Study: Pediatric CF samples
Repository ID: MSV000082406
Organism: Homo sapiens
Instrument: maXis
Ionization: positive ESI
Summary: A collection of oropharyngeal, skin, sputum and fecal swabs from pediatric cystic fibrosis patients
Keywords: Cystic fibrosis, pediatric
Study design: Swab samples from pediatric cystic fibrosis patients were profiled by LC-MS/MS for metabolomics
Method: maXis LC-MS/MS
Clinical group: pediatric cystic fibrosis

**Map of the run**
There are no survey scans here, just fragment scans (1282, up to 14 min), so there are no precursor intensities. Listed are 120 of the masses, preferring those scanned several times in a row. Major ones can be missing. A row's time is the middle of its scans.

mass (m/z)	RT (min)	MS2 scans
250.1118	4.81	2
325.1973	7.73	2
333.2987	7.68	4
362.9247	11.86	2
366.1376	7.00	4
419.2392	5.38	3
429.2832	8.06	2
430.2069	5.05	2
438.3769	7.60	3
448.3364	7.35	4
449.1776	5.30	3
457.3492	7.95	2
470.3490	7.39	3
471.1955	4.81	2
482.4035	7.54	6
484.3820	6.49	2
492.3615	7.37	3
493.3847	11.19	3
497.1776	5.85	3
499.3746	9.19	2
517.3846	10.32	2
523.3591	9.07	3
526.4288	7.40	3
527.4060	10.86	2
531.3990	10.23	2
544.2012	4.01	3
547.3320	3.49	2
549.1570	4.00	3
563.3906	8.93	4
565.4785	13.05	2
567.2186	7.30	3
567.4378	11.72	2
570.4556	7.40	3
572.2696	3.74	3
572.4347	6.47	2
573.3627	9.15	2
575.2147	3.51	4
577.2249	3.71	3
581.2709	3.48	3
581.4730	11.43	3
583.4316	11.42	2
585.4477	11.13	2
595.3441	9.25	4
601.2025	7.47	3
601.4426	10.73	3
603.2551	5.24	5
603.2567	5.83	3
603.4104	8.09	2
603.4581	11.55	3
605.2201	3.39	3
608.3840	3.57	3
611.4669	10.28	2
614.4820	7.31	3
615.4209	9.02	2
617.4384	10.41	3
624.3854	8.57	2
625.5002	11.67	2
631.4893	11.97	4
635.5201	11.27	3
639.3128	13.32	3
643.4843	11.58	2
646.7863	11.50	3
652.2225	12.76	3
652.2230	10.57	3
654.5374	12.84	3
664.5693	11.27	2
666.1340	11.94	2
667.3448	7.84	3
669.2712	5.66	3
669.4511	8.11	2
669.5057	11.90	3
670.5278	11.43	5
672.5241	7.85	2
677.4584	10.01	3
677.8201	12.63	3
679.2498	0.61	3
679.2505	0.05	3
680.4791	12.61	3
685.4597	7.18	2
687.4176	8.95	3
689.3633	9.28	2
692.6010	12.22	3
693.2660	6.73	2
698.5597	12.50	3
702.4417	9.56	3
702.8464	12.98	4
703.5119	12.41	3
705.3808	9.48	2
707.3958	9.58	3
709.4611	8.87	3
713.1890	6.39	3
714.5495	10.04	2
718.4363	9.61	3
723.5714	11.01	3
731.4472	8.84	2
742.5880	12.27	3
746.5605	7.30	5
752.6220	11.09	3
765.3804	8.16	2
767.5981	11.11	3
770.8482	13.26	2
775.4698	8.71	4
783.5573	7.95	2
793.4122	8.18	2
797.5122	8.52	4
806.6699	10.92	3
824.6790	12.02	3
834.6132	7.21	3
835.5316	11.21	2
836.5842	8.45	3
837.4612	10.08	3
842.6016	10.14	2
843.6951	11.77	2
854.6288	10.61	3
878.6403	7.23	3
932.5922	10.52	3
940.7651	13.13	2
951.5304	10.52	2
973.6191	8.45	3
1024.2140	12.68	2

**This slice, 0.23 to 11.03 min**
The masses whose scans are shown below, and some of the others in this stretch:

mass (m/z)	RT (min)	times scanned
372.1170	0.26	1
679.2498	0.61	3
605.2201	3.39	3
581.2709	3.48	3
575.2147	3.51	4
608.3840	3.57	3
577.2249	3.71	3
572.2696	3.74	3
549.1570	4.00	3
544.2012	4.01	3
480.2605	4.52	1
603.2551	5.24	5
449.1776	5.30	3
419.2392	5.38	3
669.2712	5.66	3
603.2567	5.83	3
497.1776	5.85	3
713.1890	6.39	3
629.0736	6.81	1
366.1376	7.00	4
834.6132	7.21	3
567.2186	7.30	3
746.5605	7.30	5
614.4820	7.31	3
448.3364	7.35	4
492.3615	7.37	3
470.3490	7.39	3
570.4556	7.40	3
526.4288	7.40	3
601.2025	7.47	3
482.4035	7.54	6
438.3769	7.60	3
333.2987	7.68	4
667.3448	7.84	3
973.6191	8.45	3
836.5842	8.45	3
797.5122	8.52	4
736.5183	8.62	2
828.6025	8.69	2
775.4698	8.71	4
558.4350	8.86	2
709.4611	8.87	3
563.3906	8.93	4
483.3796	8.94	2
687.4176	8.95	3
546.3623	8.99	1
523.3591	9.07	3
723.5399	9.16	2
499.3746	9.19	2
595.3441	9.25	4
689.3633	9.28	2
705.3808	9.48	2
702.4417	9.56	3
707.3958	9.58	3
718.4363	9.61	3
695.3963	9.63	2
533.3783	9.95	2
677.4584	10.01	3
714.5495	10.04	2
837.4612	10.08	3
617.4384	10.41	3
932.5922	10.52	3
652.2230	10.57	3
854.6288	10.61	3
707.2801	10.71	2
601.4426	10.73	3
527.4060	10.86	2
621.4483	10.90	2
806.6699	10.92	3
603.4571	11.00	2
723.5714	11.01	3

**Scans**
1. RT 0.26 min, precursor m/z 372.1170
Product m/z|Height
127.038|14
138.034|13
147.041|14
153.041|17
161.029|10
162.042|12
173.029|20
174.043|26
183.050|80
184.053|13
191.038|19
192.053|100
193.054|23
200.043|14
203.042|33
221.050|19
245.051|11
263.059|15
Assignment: Neutral losses: C6H12O6 to 192.053. Candidate ion formulas, none certain: C16H20F2N3O3S+, score 0.27.

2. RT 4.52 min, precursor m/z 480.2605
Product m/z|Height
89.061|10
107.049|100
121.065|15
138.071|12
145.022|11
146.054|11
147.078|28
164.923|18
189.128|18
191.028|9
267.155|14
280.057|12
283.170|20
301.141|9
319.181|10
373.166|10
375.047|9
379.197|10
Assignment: [M+NH4]+ of C25H34O8; a weak lead is OCC1OC(OC(CCCCc2ccc(O)cc2)CCc2ccc(O)cc2)C(O)C(O)C1O or something close to it. This scan alone may not settle the call. Confidence 0.51.
Structure candidates for C25H34O8 [M+NH4]+, most likely first: OCC1OC(OC(CCCCc2ccc(O)cc2)CCc2ccc(O)cc2)C(O)C(O)C1O (0.13); other (0.87)

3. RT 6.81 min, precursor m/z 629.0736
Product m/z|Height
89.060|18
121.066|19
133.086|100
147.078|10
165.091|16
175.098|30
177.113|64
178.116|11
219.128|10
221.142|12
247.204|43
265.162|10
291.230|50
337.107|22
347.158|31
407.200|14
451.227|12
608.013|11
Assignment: Fragments with one fitting formula: 133.086 C6H13O3+, 89.060 C4H9O2+.

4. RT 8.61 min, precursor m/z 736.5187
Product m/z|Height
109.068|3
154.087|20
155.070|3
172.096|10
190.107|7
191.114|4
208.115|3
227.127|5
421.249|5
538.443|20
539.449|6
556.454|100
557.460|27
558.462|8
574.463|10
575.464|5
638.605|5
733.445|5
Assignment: Neutral losses: C6H12O6 to 556.454. Ion C38H74NO12+, likely [M+H]+ of C38H73NO12; structure open. Confidence 0.78.
Structure candidates for C38H73NO12 [M+H]+, most likely first: CCCCCCCCCCCCCCCCCCCCCCC(O)C(=O)NC(COC1OC(CO)C(O)C(O)C1O)C(O)C(O)CCCC(=O)O (in silico) (0.13); other (0.87)

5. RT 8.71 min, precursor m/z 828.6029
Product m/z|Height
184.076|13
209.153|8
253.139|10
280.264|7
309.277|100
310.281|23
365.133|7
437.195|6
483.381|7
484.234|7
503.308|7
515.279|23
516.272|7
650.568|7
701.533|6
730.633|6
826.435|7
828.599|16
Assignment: [M+NH4]+ of C42H82O14; a weak lead is CCCCCCCCC=CCCCCCCCC(=O)OCCOCCOCCOCCOCCOCCOCCOCCOCCOCCOCCOCCO or something close to it. This scan alone may not settle the call. Confidence 0.52.

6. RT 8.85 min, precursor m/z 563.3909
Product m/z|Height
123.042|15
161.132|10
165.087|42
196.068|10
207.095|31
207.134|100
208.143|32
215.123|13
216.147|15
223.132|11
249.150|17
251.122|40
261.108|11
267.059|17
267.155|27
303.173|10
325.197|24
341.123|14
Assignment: Ion formula probably C31H56NaO7+. Another ion of the same compound would help confirm this. Confidence 0.63.

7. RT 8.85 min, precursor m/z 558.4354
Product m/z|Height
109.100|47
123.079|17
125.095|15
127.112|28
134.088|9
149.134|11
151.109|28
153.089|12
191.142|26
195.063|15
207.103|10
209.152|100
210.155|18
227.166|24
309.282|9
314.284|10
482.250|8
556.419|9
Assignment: Ion formula probably C31H60NO7+. This scan alone may not settle the call. Confidence 0.72.

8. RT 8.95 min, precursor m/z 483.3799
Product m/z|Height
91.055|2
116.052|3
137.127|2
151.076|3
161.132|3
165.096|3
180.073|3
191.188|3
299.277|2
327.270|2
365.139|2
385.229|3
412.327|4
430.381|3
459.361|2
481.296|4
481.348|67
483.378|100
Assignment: Ion formula probably C30H52NaO3+. This scan alone may not settle the call.

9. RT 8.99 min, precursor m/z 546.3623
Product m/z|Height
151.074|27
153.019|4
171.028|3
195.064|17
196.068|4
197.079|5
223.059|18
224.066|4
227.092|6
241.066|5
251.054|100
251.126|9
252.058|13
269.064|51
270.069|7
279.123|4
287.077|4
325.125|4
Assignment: Ion C28H52NO9+, likely [M+NH4]+ of C28H48O9; structure open. Confidence 0.85.

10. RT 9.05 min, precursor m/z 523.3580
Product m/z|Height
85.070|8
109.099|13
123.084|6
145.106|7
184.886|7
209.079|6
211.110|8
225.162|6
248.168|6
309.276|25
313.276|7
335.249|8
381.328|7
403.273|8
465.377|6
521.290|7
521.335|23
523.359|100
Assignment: Ion formula probably C30H51O7+. This scan alone may not settle the call.

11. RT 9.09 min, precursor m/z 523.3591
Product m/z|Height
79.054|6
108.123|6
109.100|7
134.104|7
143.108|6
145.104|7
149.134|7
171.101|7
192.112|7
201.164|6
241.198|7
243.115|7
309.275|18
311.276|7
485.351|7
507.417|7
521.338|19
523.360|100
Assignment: Ion formula probably C28H52NaO7+. This scan alone may not settle the call.

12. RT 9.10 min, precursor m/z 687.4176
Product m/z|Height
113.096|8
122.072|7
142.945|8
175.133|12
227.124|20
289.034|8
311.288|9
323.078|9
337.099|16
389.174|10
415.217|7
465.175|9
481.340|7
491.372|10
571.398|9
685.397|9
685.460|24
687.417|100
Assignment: Fragments with one fitting formula: 113.096 C7H13O+.

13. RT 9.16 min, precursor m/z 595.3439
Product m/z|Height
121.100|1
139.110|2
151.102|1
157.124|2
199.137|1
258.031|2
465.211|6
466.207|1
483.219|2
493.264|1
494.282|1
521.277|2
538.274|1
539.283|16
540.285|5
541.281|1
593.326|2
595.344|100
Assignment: Neutral losses: C4H8 to 539.283. Fragments with one fitting formula: 121.100 C9H13+.

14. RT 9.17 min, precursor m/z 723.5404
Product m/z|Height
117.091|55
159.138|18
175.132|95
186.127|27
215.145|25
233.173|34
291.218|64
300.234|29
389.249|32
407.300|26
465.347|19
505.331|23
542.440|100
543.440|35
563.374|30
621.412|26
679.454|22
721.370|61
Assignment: Fragments with one fitting formula: 159.138 C9H19O2+, 117.091 C6H13O2+.

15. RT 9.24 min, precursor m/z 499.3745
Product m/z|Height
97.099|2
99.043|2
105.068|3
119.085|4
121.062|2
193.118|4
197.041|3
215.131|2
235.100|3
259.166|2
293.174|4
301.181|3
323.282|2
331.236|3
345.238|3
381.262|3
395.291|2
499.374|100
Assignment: Ion formula probably C30H52NaO4+.

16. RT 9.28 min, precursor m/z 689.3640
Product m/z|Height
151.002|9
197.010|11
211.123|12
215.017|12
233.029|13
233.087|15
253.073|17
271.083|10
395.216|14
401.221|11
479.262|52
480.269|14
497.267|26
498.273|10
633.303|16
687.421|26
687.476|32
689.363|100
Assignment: Neutral losses: C4H8 to 633.303.

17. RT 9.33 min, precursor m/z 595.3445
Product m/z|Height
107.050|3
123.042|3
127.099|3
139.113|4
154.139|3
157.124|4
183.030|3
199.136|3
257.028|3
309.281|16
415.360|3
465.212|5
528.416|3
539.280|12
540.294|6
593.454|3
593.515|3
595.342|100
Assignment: Unknown.

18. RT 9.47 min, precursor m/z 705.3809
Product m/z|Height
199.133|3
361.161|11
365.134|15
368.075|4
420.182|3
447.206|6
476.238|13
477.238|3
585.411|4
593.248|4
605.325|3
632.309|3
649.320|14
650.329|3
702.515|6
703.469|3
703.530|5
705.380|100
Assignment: Neutral losses: C4H8 to 649.320. Ion formula probably C36H58NaO12+. This scan alone may not settle the call. Confidence 0.78.

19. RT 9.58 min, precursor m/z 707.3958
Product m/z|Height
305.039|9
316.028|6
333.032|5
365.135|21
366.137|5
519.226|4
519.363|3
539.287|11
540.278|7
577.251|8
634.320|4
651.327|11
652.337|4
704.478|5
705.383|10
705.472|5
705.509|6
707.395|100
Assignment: No annotation.

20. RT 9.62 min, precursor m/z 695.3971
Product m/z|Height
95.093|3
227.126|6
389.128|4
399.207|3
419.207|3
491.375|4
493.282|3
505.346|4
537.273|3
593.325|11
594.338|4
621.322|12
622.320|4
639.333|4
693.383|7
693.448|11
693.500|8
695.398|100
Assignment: Neutral losses: C4H8 to 639.333.

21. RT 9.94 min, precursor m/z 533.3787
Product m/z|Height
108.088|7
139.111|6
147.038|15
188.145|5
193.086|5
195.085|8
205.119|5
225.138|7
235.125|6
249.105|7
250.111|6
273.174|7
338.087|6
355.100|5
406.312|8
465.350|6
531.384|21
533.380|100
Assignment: Ion formula probably C30H54NaO6+. Another ion of the same compound would help confirm this.

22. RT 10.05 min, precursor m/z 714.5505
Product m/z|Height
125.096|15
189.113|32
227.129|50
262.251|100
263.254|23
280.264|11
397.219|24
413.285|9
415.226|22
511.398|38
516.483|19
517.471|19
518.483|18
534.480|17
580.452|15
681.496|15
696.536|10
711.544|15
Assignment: A weak lead: HexCer 34:2;O3, C40H75NO9, [M+H]+. Confidence 0.61.

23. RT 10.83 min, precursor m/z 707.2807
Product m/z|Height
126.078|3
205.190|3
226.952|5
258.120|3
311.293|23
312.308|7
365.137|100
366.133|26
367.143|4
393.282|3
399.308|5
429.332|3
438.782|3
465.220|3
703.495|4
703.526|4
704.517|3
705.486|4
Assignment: Ion formula probably C40H44NaO10+. Confidence 0.54.

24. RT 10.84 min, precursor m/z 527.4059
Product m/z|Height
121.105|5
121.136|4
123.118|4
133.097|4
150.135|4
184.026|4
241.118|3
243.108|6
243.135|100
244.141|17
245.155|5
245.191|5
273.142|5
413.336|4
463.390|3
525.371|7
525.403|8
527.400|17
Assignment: Ion formula probably C32H56NaO4+. Confidence 0.54.

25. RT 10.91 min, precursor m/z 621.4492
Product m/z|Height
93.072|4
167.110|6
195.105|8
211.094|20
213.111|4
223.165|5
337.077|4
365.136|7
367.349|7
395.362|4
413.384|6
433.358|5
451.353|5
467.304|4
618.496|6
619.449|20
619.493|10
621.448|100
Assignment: Ion formula probably C38H62NaO5+. Another ion of the same compound would help confirm this.

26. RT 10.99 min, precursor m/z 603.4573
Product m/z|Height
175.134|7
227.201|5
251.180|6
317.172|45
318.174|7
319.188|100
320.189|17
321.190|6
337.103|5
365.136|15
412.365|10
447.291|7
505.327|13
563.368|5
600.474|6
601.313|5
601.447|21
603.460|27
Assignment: Ion formula probably C35H64NaO6+. Confidence 0.60.
Structure candidates for C35H64O6 [M+Na]+, most likely first: Giganin, CCCCCCCCCCCCCCC(O)C(O)CCC=CCCC(O)CCCCCC(O)CC1=CC(C)OC1=O (0.10); Murisolin, CCCCCCCCCCCCC(O)C1CCC(C(O)CCCCCCCCCCC(O)CC2=CC(C)OC2=O)O1 (0.05); CCCCCCCCCCCCCCC(O)C1CC(O)C(CCCCCCCCCC(O)CC2=CC(C)OC2=O)O1 (0.04); Corossoline, CCCCCCCCCCCCC(O)C1CCC(C(O)CCCCC(O)CCCCCCCC2=CC(C)OC2=O)O1 (0.04); Longifolicin, CCCCCCCCCCCCCCC(O)C1CCC(C(O)CCC(O)CCCCCCCC2=CC(C)OC2=O)O1 (0.03); other (0.74)

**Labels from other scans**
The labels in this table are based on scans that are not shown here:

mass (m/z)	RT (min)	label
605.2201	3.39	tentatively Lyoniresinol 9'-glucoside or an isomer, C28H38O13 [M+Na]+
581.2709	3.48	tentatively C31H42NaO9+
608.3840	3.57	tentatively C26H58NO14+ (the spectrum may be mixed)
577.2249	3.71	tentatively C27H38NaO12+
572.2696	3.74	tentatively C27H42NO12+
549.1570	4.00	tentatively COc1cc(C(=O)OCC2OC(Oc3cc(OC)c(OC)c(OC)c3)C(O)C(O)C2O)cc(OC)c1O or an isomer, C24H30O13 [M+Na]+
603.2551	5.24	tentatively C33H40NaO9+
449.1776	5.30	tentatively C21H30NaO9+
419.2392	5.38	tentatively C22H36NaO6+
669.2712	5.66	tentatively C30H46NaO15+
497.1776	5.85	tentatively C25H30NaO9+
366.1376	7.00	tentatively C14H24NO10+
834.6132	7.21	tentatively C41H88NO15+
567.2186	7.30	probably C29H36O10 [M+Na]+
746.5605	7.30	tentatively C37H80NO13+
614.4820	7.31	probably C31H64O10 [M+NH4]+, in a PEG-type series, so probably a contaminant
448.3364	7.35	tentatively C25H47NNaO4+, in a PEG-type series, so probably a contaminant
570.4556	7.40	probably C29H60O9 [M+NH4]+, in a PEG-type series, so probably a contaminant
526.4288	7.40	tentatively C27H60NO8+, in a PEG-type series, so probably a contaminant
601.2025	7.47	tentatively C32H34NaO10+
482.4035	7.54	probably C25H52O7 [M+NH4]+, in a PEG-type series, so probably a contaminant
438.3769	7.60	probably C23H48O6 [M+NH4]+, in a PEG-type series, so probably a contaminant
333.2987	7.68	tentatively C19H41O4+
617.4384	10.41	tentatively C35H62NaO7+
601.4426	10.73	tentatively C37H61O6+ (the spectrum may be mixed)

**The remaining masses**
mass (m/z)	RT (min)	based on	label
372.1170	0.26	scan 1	not assigned
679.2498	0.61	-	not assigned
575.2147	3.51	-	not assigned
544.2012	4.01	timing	probably [M+NH4]+ of the molecule that gives 549.1570 (C24H30O13)
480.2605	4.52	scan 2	tentatively OCC1OC(OC(CCCCc2ccc(O)cc2)CCc2ccc(O)cc2)C(O)C(O)C1O or an isomer, C25H34O8 [M+NH4]+
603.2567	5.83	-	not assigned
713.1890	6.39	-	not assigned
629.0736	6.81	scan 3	not assigned
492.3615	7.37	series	likely a PEG-type polymer or detergent, in a series 44.026 Da apart in neutral mass
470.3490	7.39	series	likely a PEG-type polymer or detergent, in a series 44.026 Da apart in neutral mass
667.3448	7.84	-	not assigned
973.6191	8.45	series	likely a PEG-type polymer or detergent, in a series 44.026 Da apart in neutral mass
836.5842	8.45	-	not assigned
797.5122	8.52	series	likely a PEG-type polymer or detergent, in a series 44.026 Da apart in neutral mass
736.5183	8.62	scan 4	probably C38H73NO12 [M+H]+
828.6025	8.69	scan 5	tentatively CCCCCCCCC=CCCCCCCCC(=O)OCCOCCOCCOCCOCCOCCOCCOCCOCCOCCOCCOCCO or an isomer, C42H82O14 [M+NH4]+, usually a lab contaminant
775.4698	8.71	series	likely a PEG-type polymer or detergent, in a series 44.026 Da apart in neutral mass
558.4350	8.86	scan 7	tentatively C31H60NO7+
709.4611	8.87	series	likely a PEG-type polymer or detergent, in a series 44.026 Da apart in neutral mass
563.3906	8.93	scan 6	tentatively C31H56NaO7+
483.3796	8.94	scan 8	tentatively C30H52NaO3+
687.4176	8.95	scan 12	not assigned
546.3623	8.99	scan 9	probably C28H48O9 [M+NH4]+
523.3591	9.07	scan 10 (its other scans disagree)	tentatively C30H51O7+
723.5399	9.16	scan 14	not assigned
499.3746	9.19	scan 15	tentatively C30H52NaO4+
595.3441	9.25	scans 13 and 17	not assigned
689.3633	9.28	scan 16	not assigned
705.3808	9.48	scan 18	tentatively C36H58NaO12+
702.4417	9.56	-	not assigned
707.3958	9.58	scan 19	not assigned
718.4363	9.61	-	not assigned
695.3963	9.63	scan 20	not assigned
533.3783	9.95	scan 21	tentatively C30H54NaO6+
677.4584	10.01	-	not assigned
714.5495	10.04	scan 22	tentatively HexCer 34:2;O3, C40H75NO9 [M+H]+
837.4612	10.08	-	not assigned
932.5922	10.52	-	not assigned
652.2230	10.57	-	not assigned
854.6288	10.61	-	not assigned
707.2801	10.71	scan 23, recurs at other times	tentatively C40H44NaO10+ (perhaps background, or a peak's tail)
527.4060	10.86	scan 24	tentatively C32H56NaO4+
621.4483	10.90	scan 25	tentatively C38H62NaO5+
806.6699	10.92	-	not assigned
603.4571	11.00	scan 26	tentatively C35H64NaO6+
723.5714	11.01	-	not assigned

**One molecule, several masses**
- At 4.00 min, 2 masses probably come from one molecule, tentatively COc1cc(C(=O)OCC2OC(Oc3cc(OC)c(OC)c(OC)c3)C(O)C(O)C2O)cc(OC)c1O or an isomer (C24H30O13): 549.1570 [M+Na]+ and 544.2012 [M+NH4]+.